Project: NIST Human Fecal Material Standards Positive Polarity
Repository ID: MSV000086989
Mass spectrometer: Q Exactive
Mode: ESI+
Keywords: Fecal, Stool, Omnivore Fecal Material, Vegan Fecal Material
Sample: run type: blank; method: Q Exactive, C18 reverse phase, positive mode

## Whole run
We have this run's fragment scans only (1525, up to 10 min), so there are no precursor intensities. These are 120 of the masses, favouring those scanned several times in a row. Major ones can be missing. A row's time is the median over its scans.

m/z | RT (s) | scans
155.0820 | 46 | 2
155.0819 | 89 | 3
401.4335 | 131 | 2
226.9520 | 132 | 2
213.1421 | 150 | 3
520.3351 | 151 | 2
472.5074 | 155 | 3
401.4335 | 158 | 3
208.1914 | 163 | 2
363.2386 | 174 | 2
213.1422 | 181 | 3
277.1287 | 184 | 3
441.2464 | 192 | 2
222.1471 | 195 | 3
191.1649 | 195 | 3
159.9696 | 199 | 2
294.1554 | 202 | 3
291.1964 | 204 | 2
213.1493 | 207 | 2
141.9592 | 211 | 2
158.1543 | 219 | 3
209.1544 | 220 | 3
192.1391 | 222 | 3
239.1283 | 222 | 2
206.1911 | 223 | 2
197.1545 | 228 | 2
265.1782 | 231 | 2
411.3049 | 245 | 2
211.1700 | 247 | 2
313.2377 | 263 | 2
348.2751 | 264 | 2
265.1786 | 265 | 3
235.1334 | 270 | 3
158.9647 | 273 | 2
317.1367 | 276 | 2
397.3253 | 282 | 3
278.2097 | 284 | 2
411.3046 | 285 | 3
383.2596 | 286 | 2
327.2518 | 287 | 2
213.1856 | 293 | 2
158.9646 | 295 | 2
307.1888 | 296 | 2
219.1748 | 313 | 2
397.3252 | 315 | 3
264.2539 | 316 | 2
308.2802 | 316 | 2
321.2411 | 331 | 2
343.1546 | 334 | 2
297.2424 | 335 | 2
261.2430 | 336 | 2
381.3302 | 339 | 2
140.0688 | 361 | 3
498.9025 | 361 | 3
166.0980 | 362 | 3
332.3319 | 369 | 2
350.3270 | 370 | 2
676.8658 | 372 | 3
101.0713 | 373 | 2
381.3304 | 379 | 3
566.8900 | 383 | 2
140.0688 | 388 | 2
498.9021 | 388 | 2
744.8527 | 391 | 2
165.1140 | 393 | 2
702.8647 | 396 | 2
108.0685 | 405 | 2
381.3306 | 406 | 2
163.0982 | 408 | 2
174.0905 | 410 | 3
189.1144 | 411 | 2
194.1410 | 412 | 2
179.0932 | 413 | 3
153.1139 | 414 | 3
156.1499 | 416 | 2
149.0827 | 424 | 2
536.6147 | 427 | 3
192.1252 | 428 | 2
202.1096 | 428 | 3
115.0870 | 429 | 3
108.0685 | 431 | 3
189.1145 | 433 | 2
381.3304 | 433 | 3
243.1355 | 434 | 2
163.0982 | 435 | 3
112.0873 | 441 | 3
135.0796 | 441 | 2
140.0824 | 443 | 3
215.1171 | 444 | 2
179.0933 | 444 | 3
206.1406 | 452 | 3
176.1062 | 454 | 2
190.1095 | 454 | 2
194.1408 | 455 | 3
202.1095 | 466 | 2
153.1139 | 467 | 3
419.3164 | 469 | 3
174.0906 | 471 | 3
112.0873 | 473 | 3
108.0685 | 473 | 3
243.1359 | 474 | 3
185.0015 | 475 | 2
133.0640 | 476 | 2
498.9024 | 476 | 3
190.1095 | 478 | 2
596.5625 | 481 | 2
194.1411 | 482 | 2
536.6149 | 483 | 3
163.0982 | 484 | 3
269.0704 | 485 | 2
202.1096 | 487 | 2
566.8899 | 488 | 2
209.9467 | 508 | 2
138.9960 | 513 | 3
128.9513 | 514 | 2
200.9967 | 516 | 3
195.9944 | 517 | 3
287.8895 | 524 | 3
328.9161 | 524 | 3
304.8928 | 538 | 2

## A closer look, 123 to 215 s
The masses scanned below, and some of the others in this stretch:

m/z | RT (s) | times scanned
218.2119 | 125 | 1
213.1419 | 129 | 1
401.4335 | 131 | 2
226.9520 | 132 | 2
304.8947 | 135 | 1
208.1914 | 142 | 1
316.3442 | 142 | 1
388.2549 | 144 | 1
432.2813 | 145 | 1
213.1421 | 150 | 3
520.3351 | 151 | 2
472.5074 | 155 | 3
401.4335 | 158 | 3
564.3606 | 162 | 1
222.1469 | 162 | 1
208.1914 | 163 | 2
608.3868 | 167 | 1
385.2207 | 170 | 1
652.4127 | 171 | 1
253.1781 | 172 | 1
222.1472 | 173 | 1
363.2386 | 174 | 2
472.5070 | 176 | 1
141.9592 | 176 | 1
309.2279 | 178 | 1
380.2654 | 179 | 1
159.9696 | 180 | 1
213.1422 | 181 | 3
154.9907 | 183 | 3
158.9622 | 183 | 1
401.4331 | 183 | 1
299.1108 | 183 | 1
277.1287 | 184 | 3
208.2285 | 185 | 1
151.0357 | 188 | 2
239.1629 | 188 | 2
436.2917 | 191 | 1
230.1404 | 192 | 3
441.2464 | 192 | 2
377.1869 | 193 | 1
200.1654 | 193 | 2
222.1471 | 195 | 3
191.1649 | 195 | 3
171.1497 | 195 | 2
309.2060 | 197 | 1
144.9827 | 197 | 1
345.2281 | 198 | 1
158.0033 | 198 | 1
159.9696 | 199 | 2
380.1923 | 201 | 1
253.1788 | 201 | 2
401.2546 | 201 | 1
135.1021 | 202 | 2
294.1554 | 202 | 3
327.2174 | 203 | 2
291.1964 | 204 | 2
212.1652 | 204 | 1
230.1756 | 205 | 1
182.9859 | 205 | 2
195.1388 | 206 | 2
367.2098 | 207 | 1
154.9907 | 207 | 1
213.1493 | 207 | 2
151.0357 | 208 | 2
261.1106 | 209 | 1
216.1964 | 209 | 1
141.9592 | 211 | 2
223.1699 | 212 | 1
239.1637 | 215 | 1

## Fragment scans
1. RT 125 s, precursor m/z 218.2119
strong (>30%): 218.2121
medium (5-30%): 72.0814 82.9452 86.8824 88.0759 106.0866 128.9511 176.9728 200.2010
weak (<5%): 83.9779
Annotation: Composition C12H28NO2+; not identified further.

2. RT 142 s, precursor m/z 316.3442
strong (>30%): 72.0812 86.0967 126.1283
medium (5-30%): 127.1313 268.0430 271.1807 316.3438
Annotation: Small ions: 86.0967 C5H12N+, 72.0812 C4H10N+. Often a marker: 86.0967 (leucine or isoleucine immonium); isomers are possible.

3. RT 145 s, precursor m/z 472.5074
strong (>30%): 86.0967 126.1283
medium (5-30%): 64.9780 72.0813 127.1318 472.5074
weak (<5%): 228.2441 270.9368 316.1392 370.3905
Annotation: Likely formula C26H61N7 ([M+H]+, ion C26H62N7+).
Structure candidates for C26H61N7 [M+H]+, most likely first: CNCCCCNCCCCNCCCCNCCCCNCCCCNCCCCNC (in silico): 0.21; not listed: 0.79
Peaks: 472.5074: C26H62N7+ (precursor); 370.3905: C21H48N5+; 228.2441: C13H30N3+; 126.1283: C8H16N+; 86.0967: C5H12N+; 72.0813: C4H10N+

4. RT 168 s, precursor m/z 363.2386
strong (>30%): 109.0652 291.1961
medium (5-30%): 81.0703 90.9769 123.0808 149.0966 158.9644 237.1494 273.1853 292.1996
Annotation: Likely formula C18H34O7 ([M+H]+, ion C18H35O7+).
Peaks: 291.1961: C18H27O3+; 273.1853: C18H25O2+; 149.0966: C10H13O+; 123.0808: C8H11O+; 109.0652: C7H9O+; 81.0703: C6H9+

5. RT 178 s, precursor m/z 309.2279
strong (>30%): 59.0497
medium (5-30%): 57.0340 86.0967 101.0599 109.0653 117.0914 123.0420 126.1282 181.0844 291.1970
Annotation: Small ions: 126.1282 C8H16N+, 117.0914 C6H13O2+, 109.0653 C7H9O+, 101.0599 C5H9O2+, 86.0967 C5H12N+, 59.0497 C3H7O+, 57.0340 C3H5O+. Often a marker: 86.0967 (leucine or isoleucine immonium); isomers are possible.

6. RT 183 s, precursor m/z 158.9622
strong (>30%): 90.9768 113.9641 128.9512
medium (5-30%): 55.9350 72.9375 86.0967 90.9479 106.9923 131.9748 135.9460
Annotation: Likely salt cluster ion.

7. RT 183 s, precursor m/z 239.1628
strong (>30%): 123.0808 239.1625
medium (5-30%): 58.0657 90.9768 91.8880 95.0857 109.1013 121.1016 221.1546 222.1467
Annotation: Small ions: 123.0808 C8H11O+, 121.1016 C9H13+, 109.1013 C8H13+, 95.0857 C7H11+, 58.0657 C3H8N+.

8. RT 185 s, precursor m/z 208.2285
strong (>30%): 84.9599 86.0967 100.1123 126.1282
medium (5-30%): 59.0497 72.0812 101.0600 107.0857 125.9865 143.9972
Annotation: No confident match or formula.

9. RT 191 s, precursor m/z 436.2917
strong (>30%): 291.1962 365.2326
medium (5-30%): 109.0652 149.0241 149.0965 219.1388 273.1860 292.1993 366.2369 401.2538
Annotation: Best ion formula, uncertain: C21H42NO8+.
Structure candidates for C21H38O8 [M+NH4]+, most likely first: erythronolide A, CCC1OC(=O)C(C)C(O)C(C)C(O)C(C)(O)CC(C)C(=O)C(C)C(O)C1(C)O: 0.21; not listed: 0.79
Peaks: 401.2538: C21H37O7+ (H2O + NH3 lost); 365.2326: C21H33O5+; 291.1962: C18H27O3+; 273.1860: C18H25O2+; 219.1388: C14H19O2+; 149.0965: C10H13O+; 149.0241: C8H5O3+; 109.0652: C7H9O+

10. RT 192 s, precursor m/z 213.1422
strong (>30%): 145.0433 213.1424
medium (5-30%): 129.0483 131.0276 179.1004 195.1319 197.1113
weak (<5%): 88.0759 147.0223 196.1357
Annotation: Losses from the precursor: H2O to 195.1319.

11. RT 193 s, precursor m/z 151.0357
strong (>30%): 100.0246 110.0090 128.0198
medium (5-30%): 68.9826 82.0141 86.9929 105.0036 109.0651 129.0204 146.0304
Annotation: Probably not a sample metabolite as such: magnesium adduct ion, MgC5H7N2O2+.

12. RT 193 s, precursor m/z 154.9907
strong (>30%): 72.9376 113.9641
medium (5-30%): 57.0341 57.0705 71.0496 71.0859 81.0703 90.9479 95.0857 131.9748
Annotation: Probably not a sample metabolite as such: iron adduct ion, FeC4H7N2O+.

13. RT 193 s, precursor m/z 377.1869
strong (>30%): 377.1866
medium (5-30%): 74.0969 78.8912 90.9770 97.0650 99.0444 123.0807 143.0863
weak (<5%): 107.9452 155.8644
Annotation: Best ion formula, uncertain: C23H25N2O3+.
Peaks: 377.1866: C23H25N2O3+ (precursor); 143.0863: C11H11+; 123.0807: C8H11O+; 99.0444: C5H7O2+; 97.0650: C6H9O+; 74.0969: C4H12N+

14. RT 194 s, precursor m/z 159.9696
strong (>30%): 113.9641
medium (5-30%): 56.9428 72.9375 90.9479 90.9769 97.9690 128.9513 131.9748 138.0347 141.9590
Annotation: Likely inorganic or metal-containing ion.

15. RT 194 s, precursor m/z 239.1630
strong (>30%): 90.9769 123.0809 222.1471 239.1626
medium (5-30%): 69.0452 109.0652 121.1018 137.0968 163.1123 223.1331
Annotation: Small ions: 163.1123 C11H15O+, 137.0968 C9H13O+, 123.0809 C8H11O+, 121.1018 C9H13+, 109.0652 C7H9O+.

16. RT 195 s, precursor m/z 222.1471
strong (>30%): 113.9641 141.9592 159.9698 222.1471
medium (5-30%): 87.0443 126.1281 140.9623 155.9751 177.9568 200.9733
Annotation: Likely inorganic or metal-containing ion. A better scan would help confirm this.

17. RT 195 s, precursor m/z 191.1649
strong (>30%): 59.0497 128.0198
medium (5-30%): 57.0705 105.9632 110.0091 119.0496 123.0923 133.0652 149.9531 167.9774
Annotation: Likely formula C10H22O3 ([M+H]+, ion C10H23O3+). Likely class: Organooxygen compounds.
Structure candidates for C10H22O3 [M+H]+, most likely first: 1-(1-butoxypropan-2-yloxy)propan-2-ol, CCCCOCC(C)OCC(C)O: 0.27; 2-(2-butoxypropoxy)propan-1-ol, CCCCOC(C)COC(C)CO: 0.05; 3-(3-butoxypropoxy)propan-1-ol, CCCCOCCCOCCCO (in silico): 0.03; 1-(2-butoxypropoxy)propan-2-ol, CCCCOC(C)COCC(C)O: 0.03; not listed: 0.62
Peaks: 59.0497: C3H7O+; 57.0705: C4H9+

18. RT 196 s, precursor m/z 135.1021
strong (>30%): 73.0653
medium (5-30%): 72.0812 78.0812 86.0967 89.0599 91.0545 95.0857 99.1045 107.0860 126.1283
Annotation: Likely 2-(2-Ethoxyethoxy)ethanol, CCOCCOCCO (C6H14O3, [M+H]+). Likely class: Organooxygen compounds.
Structure candidates for C6H14O3 [M+H]+, most likely first: 2-(2-Ethoxyethoxy)ethanol, CCOCCOCCO: 0.80; not listed: 0.20
Peaks: 89.0599: C4H9O2+ (C2H6O lost); 73.0653: C4H9O+ (piece *CCOCC)

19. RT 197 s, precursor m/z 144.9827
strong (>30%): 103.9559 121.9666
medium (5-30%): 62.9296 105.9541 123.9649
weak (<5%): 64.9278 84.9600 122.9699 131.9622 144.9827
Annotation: Likely inorganic or metal-containing ion.

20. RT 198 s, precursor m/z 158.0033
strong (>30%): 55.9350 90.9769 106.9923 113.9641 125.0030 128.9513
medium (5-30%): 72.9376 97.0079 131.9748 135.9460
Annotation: No annotation.

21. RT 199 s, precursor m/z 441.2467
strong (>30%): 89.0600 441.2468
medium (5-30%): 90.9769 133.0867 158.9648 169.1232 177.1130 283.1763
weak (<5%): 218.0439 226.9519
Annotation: Small ions: 169.1232 C10H17O2+, 133.0867 C6H13O3+, 89.0600 C4H9O2+. Often a marker: 133.0867 (polyethylene glycol unit), 89.0600 (polyethylene glycol unit); isomers are possible.

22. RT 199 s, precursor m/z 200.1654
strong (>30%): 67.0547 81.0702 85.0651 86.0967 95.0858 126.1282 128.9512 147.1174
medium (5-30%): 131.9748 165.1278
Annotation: Best ion formula, uncertain: C11H22NO2+.
Peaks: 165.1278: C11H17O+ (H2O + NH3 lost); 147.1174: C11H15+ (2 H2O + NH3 lost); 95.0858: C7H11+; 85.0651: C5H9O+; 81.0702: C6H9+; 67.0547: C5H7+

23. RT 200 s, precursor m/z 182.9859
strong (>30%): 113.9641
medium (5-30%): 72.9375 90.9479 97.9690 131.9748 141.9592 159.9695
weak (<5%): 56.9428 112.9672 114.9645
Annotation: Likely inorganic or metal-containing ion.

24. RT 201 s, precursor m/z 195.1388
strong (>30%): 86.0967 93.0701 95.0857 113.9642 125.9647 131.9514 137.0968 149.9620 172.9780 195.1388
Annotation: Small ions: 137.0968 C9H13O+, 95.0857 C7H11+, 93.0701 C7H9+, 86.0967 C5H12N+. Often a marker: 86.0967 (leucine or isoleucine immonium); isomers are possible.

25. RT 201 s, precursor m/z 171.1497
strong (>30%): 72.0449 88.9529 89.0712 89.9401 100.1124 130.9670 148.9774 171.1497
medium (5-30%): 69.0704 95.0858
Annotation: Best ion formula, uncertain: C9H19N2O+.
Peaks: 171.1497: C9H19N2O+ (precursor); 100.1124: C6H14N+ (C3H5NO lost); 95.0858: C7H11+ (C2H8N2O lost); 89.0712: C3H9N2O+ (C6H10 lost); 72.0449: C3H6NO+ (C6H13N lost); 69.0704: C5H9+

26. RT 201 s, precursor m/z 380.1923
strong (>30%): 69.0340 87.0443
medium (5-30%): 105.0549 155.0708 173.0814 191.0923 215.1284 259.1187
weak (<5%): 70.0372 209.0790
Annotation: Likely CC(O)CC(=O)OC(C)CC(=O)OC(C)CC(=O)OC(C)CC(=O)O (C16H26O9, [M+NH4]+).
Structure candidates for C16H26O9 [M+NH4]+, most likely first: CC(O)CC(=O)OC(C)CC(=O)OC(C)CC(=O)OC(C)CC(=O)O: 0.77; not listed: 0.23
Peaks: 259.1187: C12H19O6+; 215.1284: C11H19O4+; 191.0923: C8H15O5+; 173.0814: C8H13O4+; 155.0708: C8H11O3+; 105.0549: C4H9O3+; 87.0443: C4H7O2+; 69.0340: C4H5O+

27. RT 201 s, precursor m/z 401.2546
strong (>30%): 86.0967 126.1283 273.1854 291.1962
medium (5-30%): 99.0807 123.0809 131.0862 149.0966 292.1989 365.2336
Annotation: Losses from the precursor: 2 H2O to 365.2336. Small ions: 149.0966 C10H13O+, 131.0862 C10H11+, 126.1283 C8H16N+, 123.0809 C8H11O+, 99.0807 C6H11O+, 86.0967 C5H12N+. Often a marker: 86.0967 (leucine or isoleucine immonium); isomers are possible.

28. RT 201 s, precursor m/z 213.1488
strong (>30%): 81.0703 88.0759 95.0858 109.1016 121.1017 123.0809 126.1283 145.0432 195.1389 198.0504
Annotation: Losses from the precursor: H2O to 195.1389. Small ions: 123.0809 C8H11O+, 121.1017 C9H13+, 109.1016 C8H13+, 95.0858 C7H11+, 81.0703 C6H9+.

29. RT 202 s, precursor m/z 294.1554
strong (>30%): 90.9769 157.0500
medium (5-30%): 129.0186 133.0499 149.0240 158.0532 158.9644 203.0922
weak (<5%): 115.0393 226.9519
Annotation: Likely Triethyl citrate, CCOC(=O)CC(O)(CC(=O)OCC)C(=O)OCC (C12H20O7, [M+NH4]+). Likely class: Carboxylic acids and derivatives.
Structure candidates for C12H20O7 [M+NH4]+, most likely first: Triethyl citrate, CCOC(=O)CC(O)(CC(=O)OCC)C(=O)OCC: 0.88; not listed: 0.12
Peaks: 203.0922: C9H15O5+ (C3H9NO2 lost); 157.0500: C7H9O4+; 149.0240: C8H5O3+; 133.0499: C5H9O4+; 129.0186: C5H5O4+; 115.0393: C5H7O3+

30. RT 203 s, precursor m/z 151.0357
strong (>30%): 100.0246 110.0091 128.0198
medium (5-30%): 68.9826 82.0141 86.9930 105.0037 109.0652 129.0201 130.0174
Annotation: Probably not a sample metabolite as such: magnesium adduct ion, MgC5H7N2O2+.

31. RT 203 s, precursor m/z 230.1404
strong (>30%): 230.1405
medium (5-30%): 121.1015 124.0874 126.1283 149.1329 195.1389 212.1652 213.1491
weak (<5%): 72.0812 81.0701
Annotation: Composition C12H16N5+; not identified further. A better scan would help confirm this.

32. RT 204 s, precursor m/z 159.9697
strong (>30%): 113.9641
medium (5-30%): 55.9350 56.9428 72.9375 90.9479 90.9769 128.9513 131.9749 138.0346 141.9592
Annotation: Likely inorganic or metal-containing ion.

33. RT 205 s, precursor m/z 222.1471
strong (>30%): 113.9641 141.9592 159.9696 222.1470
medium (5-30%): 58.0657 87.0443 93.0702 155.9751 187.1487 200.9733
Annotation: Likely inorganic or metal-containing ion. A better scan would help confirm this.

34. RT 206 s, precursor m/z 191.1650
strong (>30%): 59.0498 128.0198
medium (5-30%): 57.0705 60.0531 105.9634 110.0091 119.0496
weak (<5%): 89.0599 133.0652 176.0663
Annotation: Likely formula C10H22O3 ([M+H]+, ion C10H23O3+). Likely class: Organooxygen compounds.
Structure candidates for C10H22O3 [M+H]+, most likely first: 1-(1-butoxypropan-2-yloxy)propan-2-ol, CCCCOCC(C)OCC(C)O: 0.27; 2-(2-butoxypropoxy)propan-1-ol, CCCCOC(C)COC(C)CO: 0.05; 3-(3-butoxypropoxy)propan-1-ol, CCCCOCCCOCCCO (in silico): 0.03; 1-(2-butoxypropoxy)propan-2-ol, CCCCOC(C)COCC(C)O: 0.03; not listed: 0.62
Peaks: 89.0599: C4H9O2+; 59.0498: C3H7O+; 57.0705: C4H9+

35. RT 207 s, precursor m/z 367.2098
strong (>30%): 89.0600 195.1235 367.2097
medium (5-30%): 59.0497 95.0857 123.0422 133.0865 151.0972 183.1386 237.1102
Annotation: Likely formula C18H32O6 ([M+Na]+, ion C18H32NaO6+). A better scan would help confirm this.
Peaks: 367.2097: C18H32NaO6+ (precursor); 237.1102: C11H18NaO4+; 195.1235: C8H19O5+; 183.1386: C11H19O2+; 151.0972: C6H15O4+; 133.0865: C6H13O3+; 123.0422: C5H8NaO2+; 95.0857: C7H11+; 89.0600: C4H9O2+; 59.0497: C3H7O+

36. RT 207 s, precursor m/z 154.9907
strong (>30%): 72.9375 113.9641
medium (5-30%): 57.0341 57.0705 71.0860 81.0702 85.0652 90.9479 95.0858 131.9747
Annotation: Probably not a sample metabolite as such: iron adduct ion, FeC4H7N2O+.

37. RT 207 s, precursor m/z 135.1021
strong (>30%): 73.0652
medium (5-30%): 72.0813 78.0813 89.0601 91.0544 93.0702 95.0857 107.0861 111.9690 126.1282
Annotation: Likely 2-(2-Ethoxyethoxy)ethanol, CCOCCOCCO (C6H14O3, [M+H]+). Likely class: Organooxygen compounds.
Structure candidates for C6H14O3 [M+H]+, most likely first: 2-(2-Ethoxyethoxy)ethanol, CCOCCOCCO: 0.80; not listed: 0.20
Peaks: 89.0601: C4H9O2+ (C2H6O lost); 73.0652: C4H9O+ (piece *CCOCC)

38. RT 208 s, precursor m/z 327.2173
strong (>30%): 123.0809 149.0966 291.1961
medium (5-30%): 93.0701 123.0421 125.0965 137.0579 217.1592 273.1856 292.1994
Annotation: Likely formula C18H30O5 ([M+H]+, ion C18H31O5+).
Peaks: 291.1961: C18H27O3+ (2 H2O lost); 273.1856: C18H25O2+ (3 H2O lost); 217.1592: C15H21O+; 149.0966: C10H13O+; 125.0965: C8H13O+; 123.0809: C8H11O+; 93.0701: C7H9+

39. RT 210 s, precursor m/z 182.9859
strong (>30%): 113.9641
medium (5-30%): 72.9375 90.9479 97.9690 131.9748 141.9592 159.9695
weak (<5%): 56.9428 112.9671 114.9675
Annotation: Likely inorganic or metal-containing ion.

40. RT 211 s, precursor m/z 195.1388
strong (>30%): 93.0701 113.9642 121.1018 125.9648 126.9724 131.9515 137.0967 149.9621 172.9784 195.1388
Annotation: Small ions: 137.0967 C9H13O+, 121.1018 C9H13+, 93.0701 C7H9+.

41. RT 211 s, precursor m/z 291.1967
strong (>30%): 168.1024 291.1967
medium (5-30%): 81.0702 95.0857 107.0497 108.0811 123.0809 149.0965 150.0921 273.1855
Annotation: Appears at about the same time as scan 38, and the two masses fit one molecule, C18H30O5, as [M+H]+ there and [M+H-2H2O]+ here. That would make the ion C18H27O3+.

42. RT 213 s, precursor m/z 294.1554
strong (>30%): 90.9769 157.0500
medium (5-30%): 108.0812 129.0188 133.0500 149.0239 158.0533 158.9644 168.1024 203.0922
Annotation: Likely Triethyl citrate, CCOC(=O)CC(O)(CC(=O)OCC)C(=O)OCC (C12H20O7, [M+NH4]+).
Structure candidates for C12H20O7 [M+NH4]+, most likely first: Triethyl citrate, CCOC(=O)CC(O)(CC(=O)OCC)C(=O)OCC: 0.86; not listed: 0.14
Peaks: 203.0922: C9H15O5+ (C3H9NO2 lost); 168.1024: C9H14NO2+; 157.0500: C7H9O4+; 149.0239: C8H5O3+; 133.0500: C5H9O4+; 129.0188: C5H5O4+

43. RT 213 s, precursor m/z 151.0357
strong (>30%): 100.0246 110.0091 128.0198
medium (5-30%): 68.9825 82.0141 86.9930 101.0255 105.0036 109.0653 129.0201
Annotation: Probably not a sample metabolite as such: magnesium adduct ion, MgC5H7N2O2+.

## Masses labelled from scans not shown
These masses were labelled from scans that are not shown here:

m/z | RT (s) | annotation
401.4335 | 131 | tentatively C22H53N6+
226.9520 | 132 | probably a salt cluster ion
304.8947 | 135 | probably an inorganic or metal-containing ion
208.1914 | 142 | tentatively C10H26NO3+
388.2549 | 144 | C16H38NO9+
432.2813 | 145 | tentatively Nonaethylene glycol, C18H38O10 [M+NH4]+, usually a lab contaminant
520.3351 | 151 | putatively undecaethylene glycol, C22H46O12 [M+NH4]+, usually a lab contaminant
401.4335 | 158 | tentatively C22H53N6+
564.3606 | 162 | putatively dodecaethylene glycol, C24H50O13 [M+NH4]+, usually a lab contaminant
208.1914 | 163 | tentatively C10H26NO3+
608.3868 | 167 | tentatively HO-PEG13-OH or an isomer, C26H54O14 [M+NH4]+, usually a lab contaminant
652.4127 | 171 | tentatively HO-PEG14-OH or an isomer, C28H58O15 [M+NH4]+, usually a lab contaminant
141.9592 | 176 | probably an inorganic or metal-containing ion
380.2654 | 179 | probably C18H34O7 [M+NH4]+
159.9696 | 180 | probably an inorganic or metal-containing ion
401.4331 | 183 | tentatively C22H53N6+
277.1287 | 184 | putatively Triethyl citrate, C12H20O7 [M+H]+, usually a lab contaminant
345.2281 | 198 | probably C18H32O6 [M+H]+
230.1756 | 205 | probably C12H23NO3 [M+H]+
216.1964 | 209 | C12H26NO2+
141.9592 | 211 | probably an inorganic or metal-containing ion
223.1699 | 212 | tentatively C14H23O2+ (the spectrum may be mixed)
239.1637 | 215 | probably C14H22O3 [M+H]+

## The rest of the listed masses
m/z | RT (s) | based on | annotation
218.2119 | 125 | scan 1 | probably C12H28NO2+
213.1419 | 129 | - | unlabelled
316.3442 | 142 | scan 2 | unlabelled
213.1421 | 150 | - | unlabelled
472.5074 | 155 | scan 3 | probably C26H61N7 [M+H]+
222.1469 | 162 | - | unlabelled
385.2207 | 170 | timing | probably [M+Na]+ of the molecule that gives 363.2386 (C18H34O7)
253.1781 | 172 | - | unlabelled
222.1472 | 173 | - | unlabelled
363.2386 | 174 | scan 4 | probably C18H34O7 [M+H]+
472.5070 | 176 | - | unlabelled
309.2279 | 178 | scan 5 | unlabelled
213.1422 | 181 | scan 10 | unlabelled
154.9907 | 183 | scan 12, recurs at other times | probably an iron adduct ion (perhaps background, or a peak's tail)
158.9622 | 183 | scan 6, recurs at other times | probably a salt cluster ion (perhaps background, or a peak's tail)
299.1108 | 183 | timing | probably [M+Na]+ of the molecule that gives 277.1287 (putatively Triethyl citrate), usually a lab contaminant
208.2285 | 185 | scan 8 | unlabelled
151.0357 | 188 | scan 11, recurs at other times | probably a magnesium adduct ion (perhaps background, or a peak's tail)
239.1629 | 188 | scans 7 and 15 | unlabelled
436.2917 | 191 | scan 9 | tentatively C21H42NO8+
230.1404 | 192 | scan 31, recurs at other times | probably C12H16N5+ (perhaps background, or a peak's tail)
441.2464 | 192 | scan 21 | unlabelled
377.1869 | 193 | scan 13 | tentatively C23H25N2O3+
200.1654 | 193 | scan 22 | tentatively C11H22NO2+
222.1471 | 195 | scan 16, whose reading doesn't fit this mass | unlabelled
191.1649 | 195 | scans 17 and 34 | probably C10H22O3 [M+H]+
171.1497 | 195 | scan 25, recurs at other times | tentatively C9H19N2O+ (perhaps background, or a peak's tail)
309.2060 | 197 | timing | probably [M+H-2H2O]+ of the molecule that gives 345.2281 (C18H32O6)
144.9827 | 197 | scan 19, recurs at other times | probably an inorganic or metal-containing ion (perhaps background, or a peak's tail)
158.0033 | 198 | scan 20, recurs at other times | unlabelled (perhaps background, or a peak's tail)
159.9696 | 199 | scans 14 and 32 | probably an inorganic or metal-containing ion
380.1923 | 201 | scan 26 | likely CC(O)CC(=O)OC(C)CC(=O)OC(C)CC(=O)OC(C)CC(=O)O, C16H26O9 [M+NH4]+
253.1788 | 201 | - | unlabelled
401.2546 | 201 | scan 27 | unlabelled
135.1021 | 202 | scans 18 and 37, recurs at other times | likely 2-(2-Ethoxyethoxy)ethanol, C6H14O3 [M+H]+, usually a lab contaminant (perhaps background, or a peak's tail)
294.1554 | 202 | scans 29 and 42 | likely Triethyl citrate, C12H20O7 [M+NH4]+, usually a lab contaminant
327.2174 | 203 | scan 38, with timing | probably [M+H-H2O]+ of the molecule that gives 345.2281 (C18H32O6)
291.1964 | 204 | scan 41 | probably C18H27O3+ (the spectrum may be mixed)
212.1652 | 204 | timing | probably [M+H-H2O]+ of the molecule that gives 230.1756 (C12H23NO3)
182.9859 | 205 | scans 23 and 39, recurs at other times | probably an inorganic or metal-containing ion (perhaps background, or a peak's tail)
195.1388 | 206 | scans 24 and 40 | unlabelled
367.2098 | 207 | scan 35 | probably C18H32O6 [M+Na]+
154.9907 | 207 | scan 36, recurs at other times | probably an iron adduct ion (perhaps background, or a peak's tail)
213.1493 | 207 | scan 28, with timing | probably [M+H-NH3]+ of the molecule that gives 230.1756 (C12H23NO3)
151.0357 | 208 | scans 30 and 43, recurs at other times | probably a magnesium adduct ion (perhaps background, or a peak's tail)
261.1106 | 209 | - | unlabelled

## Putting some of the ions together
- At 174 s, 2 masses probably come from one molecule, C18H34O7: 363.2386 [M+H]+ and 385.2207 [M+Na]+.
- At 184 s, 2 masses probably come from one molecule, putatively Triethyl citrate (C12H20O7), usually a lab contaminant: 277.1287 [M+H]+ and 299.1108 [M+Na]+.
- At 198 s, 3 masses probably come from one molecule, C18H32O6: 345.2281 [M+H]+, 327.2174 [M+H-H2O]+ and 309.2060 [M+H-2H2O]+.
- At 205 s, 3 masses probably come from one molecule, C12H23NO3: 230.1756 [M+H]+, 212.1652 [M+H-H2O]+ and 213.1493 [M+H-NH3]+.